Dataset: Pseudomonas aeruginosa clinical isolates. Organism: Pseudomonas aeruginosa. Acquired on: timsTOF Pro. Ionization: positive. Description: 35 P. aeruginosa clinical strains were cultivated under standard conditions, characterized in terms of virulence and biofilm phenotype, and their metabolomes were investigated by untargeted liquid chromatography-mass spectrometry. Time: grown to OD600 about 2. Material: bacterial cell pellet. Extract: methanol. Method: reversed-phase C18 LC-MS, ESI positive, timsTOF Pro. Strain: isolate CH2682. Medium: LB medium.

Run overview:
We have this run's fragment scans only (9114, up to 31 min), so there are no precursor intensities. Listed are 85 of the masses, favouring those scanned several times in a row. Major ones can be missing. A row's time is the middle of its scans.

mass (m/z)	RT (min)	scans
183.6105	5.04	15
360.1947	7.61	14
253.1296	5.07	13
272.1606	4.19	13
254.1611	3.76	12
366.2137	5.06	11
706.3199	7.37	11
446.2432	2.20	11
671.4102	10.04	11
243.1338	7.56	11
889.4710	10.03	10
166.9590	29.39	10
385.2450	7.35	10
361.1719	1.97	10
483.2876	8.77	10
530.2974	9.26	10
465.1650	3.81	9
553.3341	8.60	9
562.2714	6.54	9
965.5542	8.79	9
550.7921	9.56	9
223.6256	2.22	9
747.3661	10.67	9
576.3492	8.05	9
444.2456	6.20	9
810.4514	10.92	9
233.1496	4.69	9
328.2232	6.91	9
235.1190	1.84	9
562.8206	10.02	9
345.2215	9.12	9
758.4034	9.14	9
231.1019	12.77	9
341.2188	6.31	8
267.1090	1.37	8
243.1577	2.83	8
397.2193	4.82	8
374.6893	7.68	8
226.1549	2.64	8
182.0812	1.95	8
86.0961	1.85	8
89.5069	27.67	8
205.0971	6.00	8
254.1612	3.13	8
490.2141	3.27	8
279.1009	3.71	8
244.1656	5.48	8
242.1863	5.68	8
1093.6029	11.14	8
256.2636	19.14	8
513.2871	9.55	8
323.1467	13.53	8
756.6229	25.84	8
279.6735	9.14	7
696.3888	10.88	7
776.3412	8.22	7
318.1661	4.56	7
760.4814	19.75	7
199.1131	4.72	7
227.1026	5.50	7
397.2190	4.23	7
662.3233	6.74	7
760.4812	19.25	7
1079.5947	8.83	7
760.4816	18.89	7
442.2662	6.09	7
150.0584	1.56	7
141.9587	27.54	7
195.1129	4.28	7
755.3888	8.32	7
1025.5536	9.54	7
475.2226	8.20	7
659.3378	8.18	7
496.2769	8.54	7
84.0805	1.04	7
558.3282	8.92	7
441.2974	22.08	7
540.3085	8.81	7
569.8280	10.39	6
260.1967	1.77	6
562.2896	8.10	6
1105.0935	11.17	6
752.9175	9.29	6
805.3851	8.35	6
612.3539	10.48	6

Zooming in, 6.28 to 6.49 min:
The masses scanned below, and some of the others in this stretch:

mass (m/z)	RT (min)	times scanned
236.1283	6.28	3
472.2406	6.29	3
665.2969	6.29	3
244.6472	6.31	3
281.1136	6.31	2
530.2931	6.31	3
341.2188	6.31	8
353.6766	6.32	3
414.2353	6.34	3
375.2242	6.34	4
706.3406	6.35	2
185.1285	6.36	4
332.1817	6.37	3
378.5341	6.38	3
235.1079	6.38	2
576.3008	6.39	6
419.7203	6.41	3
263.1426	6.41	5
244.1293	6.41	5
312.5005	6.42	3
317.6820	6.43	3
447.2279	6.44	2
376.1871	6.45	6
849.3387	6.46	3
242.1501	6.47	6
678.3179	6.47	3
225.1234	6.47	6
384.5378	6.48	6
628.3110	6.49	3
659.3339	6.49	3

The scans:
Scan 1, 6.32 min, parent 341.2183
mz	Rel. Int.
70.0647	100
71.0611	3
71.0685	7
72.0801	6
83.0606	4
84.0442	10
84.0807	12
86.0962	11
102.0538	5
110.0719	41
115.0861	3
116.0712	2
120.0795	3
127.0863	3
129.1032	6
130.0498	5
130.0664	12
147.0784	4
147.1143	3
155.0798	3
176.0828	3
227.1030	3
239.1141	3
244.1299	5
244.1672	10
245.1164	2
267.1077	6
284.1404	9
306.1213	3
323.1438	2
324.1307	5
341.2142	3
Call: Likely formula C16H28N4O4 ([M+H]+, ion C16H29N4O4+). (p = 0.96).
Fragment ions:
- 244.1299 C10H18N3O4+ loss of C6H11N
- 130.0498 C5H8NO3+
- 129.1032 C6H13N2O+
- 110.0719 C5H8N3+
- 86.0962 C5H12N+
- 84.0807 C5H10N+
- 84.0442 C4H6NO+
- 83.0606 C4H7N2+
- 72.0801 C4H10N+
- 70.0647 C4H8N+

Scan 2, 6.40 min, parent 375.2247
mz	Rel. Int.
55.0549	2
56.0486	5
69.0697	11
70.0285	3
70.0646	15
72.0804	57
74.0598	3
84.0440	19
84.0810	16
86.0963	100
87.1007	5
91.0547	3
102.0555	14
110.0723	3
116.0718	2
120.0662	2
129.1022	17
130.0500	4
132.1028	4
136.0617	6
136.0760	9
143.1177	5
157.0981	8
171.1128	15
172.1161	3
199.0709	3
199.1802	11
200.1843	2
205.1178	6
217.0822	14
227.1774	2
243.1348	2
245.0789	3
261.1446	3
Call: Likely formula C16H30N4O6 ([M+H]+, ion C16H31N4O6+). (p = 0.80).
Fragment ions:
- 217.0822 C8H13N2O5+
- 205.1178 C8H17N2O4+
- 199.1802 C11H23N2O+
- 171.1128 C8H15N2O2+
- 157.0981 C7H13N2O2+
- 143.1177 C7H15N2O+
- 136.0760 C8H10NO+
- 130.0500 C5H8NO3+
- 129.1022 C6H13N2O+
- 102.0555 C4H8NO2+
- 86.0963 C5H12N+
- 84.0810 C5H10N+
- 84.0440 C4H6NO+
- 72.0804 C4H10N+
- 70.0646 C4H8N+
- 69.0697 C5H9+
- 56.0486 C3H6N+

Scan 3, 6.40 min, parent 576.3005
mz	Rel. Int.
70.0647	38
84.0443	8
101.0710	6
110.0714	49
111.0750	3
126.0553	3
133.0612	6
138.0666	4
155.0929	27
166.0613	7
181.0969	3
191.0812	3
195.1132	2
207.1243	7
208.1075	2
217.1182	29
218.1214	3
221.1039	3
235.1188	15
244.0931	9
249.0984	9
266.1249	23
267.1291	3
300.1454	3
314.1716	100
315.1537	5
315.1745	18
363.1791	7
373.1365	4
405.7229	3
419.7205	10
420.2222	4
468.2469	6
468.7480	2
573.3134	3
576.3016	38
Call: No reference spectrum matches. No formula scored well. Low-mass fragments fit 155.0929 C6H11N4O+, 110.0714 C5H8N3+, 101.0710 C4H9N2O+, 84.0443 C4H6NO+, 70.0647 C4H8N+. Possible markers: 110.0714 (histidine immonium), 70.0647 (proline immonium).

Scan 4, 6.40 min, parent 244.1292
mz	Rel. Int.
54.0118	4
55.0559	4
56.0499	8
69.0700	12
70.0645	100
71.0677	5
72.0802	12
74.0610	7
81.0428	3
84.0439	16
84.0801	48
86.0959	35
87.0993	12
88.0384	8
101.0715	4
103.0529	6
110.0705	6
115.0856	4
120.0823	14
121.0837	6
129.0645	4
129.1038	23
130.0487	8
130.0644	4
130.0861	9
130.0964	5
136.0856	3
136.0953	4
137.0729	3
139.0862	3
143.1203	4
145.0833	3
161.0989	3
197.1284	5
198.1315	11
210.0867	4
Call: [M+H]+ of C10H17N3O4; a weak lead is Pro-Gln, NC(=O)CCC(NC(=O)C1CCCN1)C(=O)O or something close to it. (p = 0.51). Likely class: Carboxylic acids and derivatives.
Fragment ions:
- 130.0861 C6H12NO2+
- 110.0705 C5H8N3+
- 88.0384 C3H6NO2+
- 86.0959 C5H12N+
- 84.0801 C5H10N+
- 84.0439 C4H6NO+
- 74.0610 C3H8NO+
- 72.0802 C4H10N+
- 70.0645 C4H8N+
- 69.0700 C5H9+
- 56.0499 C3H6N+

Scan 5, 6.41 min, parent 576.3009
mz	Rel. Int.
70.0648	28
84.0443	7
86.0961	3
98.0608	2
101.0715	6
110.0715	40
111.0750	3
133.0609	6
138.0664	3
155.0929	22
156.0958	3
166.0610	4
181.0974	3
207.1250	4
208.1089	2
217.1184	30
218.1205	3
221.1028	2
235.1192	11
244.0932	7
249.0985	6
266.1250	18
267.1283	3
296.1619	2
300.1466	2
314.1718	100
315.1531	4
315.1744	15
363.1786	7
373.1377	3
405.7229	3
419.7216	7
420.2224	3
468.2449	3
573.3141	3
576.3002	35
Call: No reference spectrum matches. No formula scored well. Low-mass fragments fit 155.0929 C6H11N4O+, 110.0715 C5H8N3+, 101.0715 C4H9N2O+, 84.0443 C4H6NO+, 70.0648 C4H8N+. Possible markers: 110.0715 (histidine immonium), 70.0648 (proline immonium).

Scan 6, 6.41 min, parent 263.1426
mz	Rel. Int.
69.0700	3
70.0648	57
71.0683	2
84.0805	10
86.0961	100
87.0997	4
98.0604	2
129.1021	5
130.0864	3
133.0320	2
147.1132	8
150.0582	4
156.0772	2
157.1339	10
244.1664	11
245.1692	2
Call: [M+H]+ of C11H22N2O3S; a weak lead is Leu-met, CSCCC(NC(=O)C(N)CC(C)C)C(=O)O or something close to it. (p = 0.69). Likely class: Carboxylic acids and derivatives.
Fragment ions:
- 157.1339 C8H17N2O+
- 147.1132 C6H15N2O2+
- 129.1021 C6H13N2O+
- 86.0961 C5H12N+
- 84.0805 C5H10N+
- 70.0648 C4H8N+

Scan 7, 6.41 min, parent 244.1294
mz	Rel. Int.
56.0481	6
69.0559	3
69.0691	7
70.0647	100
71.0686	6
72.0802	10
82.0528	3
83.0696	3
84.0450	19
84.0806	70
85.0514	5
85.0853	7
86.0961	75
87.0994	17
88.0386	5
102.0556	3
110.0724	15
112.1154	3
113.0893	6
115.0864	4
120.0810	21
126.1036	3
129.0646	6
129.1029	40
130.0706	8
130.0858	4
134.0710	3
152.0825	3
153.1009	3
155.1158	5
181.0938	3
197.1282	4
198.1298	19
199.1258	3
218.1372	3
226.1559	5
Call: [M+H]+ of C10H17N3O4; a weak lead is Pro-Gln, NC(=O)CCC(NC(=O)C1CCCN1)C(=O)O or something close to it. (p = 0.51). Likely class: Carboxylic acids and derivatives.
Fragment ions:
- 129.1029 C6H13N2O+
- 120.0810 C8H10N+
- 88.0386 C3H6NO2+
- 86.0961 C5H12N+
- 84.0806 C5H10N+
- 84.0450 C4H6NO+
- 72.0802 C4H10N+
- 70.0647 C4H8N+
- 69.0691 C5H9+

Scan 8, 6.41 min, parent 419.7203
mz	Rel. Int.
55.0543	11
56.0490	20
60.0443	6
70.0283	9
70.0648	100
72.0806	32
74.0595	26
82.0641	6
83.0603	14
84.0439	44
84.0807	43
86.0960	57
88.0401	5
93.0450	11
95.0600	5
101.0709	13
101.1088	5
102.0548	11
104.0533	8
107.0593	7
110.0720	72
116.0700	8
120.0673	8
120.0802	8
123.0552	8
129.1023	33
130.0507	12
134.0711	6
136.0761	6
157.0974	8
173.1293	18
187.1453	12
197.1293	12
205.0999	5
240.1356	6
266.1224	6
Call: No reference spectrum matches. No formula scored well. Low-mass fragments fit 157.0974 C7H13N2O2+, 136.0761 C8H10NO+, 134.0711 C7H8N3+, 129.1023 C6H13N2O+, 123.0552 C6H7N2O+, 102.0548 C4H8NO2+, 101.0709 C4H9N2O+, 95.0600 C5H7N2+, 93.0450 C5H5N2+, 86.0960 C5H12N+, 84.0807 C5H10N+, 84.0439 C4H6NO+, 83.0603 C4H7N2+, 74.0595 C3H8NO+, 72.0806 C4H10N+, 70.0648 C4H8N+, 70.0283 C3H4NO+, 60.0443 C2H6NO+, 56.0490 C3H6N+, 55.0543 C4H7+. Possible markers: 86.0960 (leucine or isoleucine immonium), 84.0807 (lysine or pipecolate immonium), 84.0439 (glutamate or glutamine fragment).

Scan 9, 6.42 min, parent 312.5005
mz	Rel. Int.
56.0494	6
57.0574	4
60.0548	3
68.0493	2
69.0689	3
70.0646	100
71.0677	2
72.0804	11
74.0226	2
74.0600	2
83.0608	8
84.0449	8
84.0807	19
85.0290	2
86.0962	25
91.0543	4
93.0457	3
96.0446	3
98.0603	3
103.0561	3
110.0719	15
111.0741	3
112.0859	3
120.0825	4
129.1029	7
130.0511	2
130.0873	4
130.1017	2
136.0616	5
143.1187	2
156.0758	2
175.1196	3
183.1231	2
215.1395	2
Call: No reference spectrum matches. No formula scored well. Low-mass fragments fit 86.0962 C5H12N+, 84.0807 C5H10N+, 84.0449 C4H6NO+, 83.0608 C4H7N2+, 72.0804 C4H10N+, 70.0646 C4H8N+, 56.0494 C3H6N+. Possible markers: 86.0962 (leucine or isoleucine immonium), 84.0807 (lysine or pipecolate immonium), 70.0646 (proline immonium).

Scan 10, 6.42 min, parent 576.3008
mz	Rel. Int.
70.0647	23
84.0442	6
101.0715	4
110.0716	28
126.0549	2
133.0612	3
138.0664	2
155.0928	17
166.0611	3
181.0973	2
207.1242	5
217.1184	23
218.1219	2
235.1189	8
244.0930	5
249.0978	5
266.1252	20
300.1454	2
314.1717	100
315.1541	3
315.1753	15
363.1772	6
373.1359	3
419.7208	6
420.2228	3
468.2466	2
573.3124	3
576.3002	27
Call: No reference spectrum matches. No formula scored well. Low-mass fragments fit 155.0928 C6H11N4O+, 110.0716 C5H8N3+, 84.0442 C4H6NO+, 70.0647 C4H8N+. Possible markers: 110.0716 (histidine immonium), 70.0647 (proline immonium).

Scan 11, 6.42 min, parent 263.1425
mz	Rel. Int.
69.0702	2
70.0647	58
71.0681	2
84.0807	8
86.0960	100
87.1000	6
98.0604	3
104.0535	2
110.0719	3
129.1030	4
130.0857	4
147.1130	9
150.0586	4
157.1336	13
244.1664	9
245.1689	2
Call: Likely formula C11H22N2O3S ([M+H]+, ion C11H23N2O3S+). (p = 0.92). Likely class: Carboxylic acids and derivatives.
Fragment ions:
- 157.1336 C8H17N2O+
- 150.0586 C5H12NO2S+
- 147.1130 C6H15N2O2+
- 130.0857 C6H12NO2+
- 86.0960 C5H12N+
- 84.0807 C5H10N+
- 70.0647 C4H8N+
Candidates for C11H22N2O3S [M+H]+, with the chance of each:
- 0.17 Leu-met, CSCCC(NC(=O)C(N)CC(C)C)C(=O)O
- 0.07 H-Ile-Met-OH, CCC(C)C(N)C(=O)NC(CCSC)C(=O)O
- 0.76 not listed

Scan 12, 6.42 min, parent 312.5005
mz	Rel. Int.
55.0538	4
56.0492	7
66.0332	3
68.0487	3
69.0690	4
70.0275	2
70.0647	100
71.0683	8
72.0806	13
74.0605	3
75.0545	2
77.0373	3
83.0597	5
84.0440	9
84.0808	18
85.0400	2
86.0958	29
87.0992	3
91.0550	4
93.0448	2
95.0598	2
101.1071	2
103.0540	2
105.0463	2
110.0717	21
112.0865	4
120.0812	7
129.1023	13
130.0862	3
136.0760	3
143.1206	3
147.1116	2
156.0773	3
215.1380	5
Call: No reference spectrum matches. No formula scored well. Low-mass fragments fit 84.0808 C5H10N+, 84.0440 C4H6NO+, 72.0806 C4H10N+, 70.0647 C4H8N+, 56.0492 C3H6N+. Possible markers: 84.0808 (lysine or pipecolate immonium), 70.0647 (proline immonium).

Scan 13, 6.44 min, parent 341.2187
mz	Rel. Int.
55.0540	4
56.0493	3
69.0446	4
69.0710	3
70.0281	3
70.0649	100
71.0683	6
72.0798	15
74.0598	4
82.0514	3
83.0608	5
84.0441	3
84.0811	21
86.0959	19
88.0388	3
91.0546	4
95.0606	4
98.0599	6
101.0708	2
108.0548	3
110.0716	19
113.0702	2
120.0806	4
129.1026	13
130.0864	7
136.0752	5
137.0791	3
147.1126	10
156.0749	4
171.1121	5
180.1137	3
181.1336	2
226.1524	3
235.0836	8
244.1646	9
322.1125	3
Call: [M+H]+ of C16H28N4O4; a weak lead is prolylprolyllysine, NCCCCC(NC(=O)C1CCCN1C(=O)C1CCCN1)C(=O)O or something close to it. (p = 0.67). Likely class: Polypeptides.
Fragment ions:
- 171.1121 C8H15N2O2+
- 147.1126 C6H15N2O2+
- 136.0752 C8H10NO+
- 130.0864 C6H12NO2+
- 129.1026 C6H13N2O+
- 120.0806 C8H10N+
- 110.0716 C5H8N3+
- 98.0599 C5H8NO+
- 86.0959 C5H12N+
- 84.0811 C5H10N+
- 83.0608 C4H7N2+
- 70.0649 C4H8N+
- 55.0540 C4H7+

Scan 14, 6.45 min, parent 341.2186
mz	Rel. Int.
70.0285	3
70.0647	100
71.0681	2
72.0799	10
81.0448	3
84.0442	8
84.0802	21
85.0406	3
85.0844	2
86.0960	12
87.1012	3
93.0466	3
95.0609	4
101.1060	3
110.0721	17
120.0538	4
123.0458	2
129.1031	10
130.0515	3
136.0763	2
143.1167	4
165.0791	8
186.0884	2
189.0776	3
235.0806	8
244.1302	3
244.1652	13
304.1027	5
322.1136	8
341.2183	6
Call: [M+H]+ of C16H28N4O4; a weak lead is prolylprolyllysine, NCCCCC(NC(=O)C1CCCN1C(=O)C1CCCN1)C(=O)O or something close to it. (p = 0.52).
Fragment ions:
- 341.2183 C16H29N4O4+ precursor
- 244.1652 C11H22N3O3+ loss of C5H7NO
- 129.1031 C6H13N2O+
- 110.0721 C5H8N3+
- 95.0609 C5H7N2+
- 86.0960 C5H12N+
- 84.0802 C5H10N+
- 84.0442 C4H6NO+
- 72.0799 C4H10N+
- 70.0647 C4H8N+

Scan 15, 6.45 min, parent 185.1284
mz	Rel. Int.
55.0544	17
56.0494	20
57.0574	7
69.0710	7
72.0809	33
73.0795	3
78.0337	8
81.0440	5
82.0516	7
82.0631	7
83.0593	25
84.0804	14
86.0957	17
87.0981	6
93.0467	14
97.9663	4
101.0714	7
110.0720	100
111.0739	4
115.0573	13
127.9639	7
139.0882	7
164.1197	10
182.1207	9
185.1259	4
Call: Tentative composition C9H17N2O2+. (p = 0.68).
Fragment ions:
- 101.0714 C4H9N2O+ loss of C5H8O
- 86.0957 C5H12N+ loss of C4H5NO2
- 84.0804 C5H10N+
- 81.0440 C4H5N2+
- 78.0337 C5H4N+
- 72.0809 C4H10N+
- 56.0494 C3H6N+
- 55.0544 C4H7+

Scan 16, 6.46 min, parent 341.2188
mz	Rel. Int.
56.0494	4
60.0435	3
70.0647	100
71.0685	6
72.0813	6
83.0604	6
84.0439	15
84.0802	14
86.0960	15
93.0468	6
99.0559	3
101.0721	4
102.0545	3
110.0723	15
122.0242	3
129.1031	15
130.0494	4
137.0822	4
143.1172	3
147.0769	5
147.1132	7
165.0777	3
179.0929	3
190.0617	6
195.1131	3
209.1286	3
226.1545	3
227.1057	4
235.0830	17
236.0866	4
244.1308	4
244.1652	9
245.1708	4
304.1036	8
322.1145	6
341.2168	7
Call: [M+H]+ of C16H28N4O4; a weak lead is prolylprolyllysine, NCCCCC(NC(=O)C1CCCN1C(=O)C1CCCN1)C(=O)O or something close to it. (p = 0.52).
Fragment ions:
- 341.2168 C16H29N4O4+ precursor
- 244.1652 C11H22N3O3+ loss of C5H7NO
- 147.1132 C6H15N2O2+
- 147.0769 C5H11N2O3+
- 130.0494 C5H8NO3+
- 129.1031 C6H13N2O+
- 110.0723 C5H8N3+
- 86.0960 C5H12N+
- 84.0802 C5H10N+
- 84.0439 C4H6NO+
- 83.0604 C4H7N2+
- 72.0813 C4H10N+
- 70.0647 C4H8N+

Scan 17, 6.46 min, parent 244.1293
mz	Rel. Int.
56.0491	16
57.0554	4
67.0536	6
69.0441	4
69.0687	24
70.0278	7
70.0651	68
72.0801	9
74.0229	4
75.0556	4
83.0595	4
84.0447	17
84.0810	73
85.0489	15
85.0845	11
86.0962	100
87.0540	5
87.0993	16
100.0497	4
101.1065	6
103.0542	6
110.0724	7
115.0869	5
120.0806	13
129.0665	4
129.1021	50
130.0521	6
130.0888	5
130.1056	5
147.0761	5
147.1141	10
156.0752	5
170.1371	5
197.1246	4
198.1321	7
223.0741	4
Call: [M+H]+ of C10H17N3O4; a weak lead is Pro-Gln, NC(=O)CCC(NC(=O)C1CCCN1)C(=O)O or something close to it. (p = 0.51). Likely class: Carboxylic acids and derivatives.
Fragment ions:
- 147.0761 C5H11N2O3+ loss of C5H7NO
- 129.1021 C6H13N2O+
- 129.0665 C5H9N2O2+
- 120.0806 C8H10N+
- 115.0869 C5H11N2O+
- 103.0542 C8H7+
- 101.1065 C5H13N2+
- 86.0962 C5H12N+
- 84.0810 C5H10N+
- 84.0447 C4H6NO+
- 83.0595 C4H7N2+
- 75.0556 C2H7N2O+
- 72.0801 C4H10N+
- 70.0651 C4H8N+
- 70.0278 C3H4NO+
- 67.0536 C5H7+
- 56.0491 C3H6N+

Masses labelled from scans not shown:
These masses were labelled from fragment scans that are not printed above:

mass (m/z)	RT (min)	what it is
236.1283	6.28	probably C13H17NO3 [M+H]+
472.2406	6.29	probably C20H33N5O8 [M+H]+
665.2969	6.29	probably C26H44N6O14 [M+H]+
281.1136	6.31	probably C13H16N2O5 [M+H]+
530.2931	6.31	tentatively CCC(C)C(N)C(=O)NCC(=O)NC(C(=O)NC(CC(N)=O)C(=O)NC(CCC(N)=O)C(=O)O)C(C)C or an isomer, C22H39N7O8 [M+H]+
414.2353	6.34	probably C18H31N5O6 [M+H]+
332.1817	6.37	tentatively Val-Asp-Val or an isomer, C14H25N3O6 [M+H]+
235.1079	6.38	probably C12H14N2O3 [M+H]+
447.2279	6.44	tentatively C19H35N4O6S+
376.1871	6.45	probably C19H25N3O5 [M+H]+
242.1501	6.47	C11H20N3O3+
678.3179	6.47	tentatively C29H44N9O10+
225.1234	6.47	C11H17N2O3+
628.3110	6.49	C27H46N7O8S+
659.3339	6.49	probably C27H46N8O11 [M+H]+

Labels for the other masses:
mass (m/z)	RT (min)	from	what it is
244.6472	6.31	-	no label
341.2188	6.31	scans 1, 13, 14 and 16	tentatively prolylprolyllysine or an isomer, C16H28N4O4 [M+H]+
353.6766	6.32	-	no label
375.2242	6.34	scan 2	probably C16H30N4O6 [M+H]+
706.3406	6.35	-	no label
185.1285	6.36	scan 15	tentatively C9H17N2O2+
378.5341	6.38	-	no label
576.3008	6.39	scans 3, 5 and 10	no label
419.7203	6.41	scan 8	no label
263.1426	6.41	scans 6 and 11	tentatively Leu-met or an isomer, C11H22N2O3S [M+H]+
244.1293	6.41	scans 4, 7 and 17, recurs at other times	tentatively Pro-Gln or an isomer, C10H17N3O4 [M+H]+ (perhaps background, or a peak's tail)
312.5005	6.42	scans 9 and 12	no label
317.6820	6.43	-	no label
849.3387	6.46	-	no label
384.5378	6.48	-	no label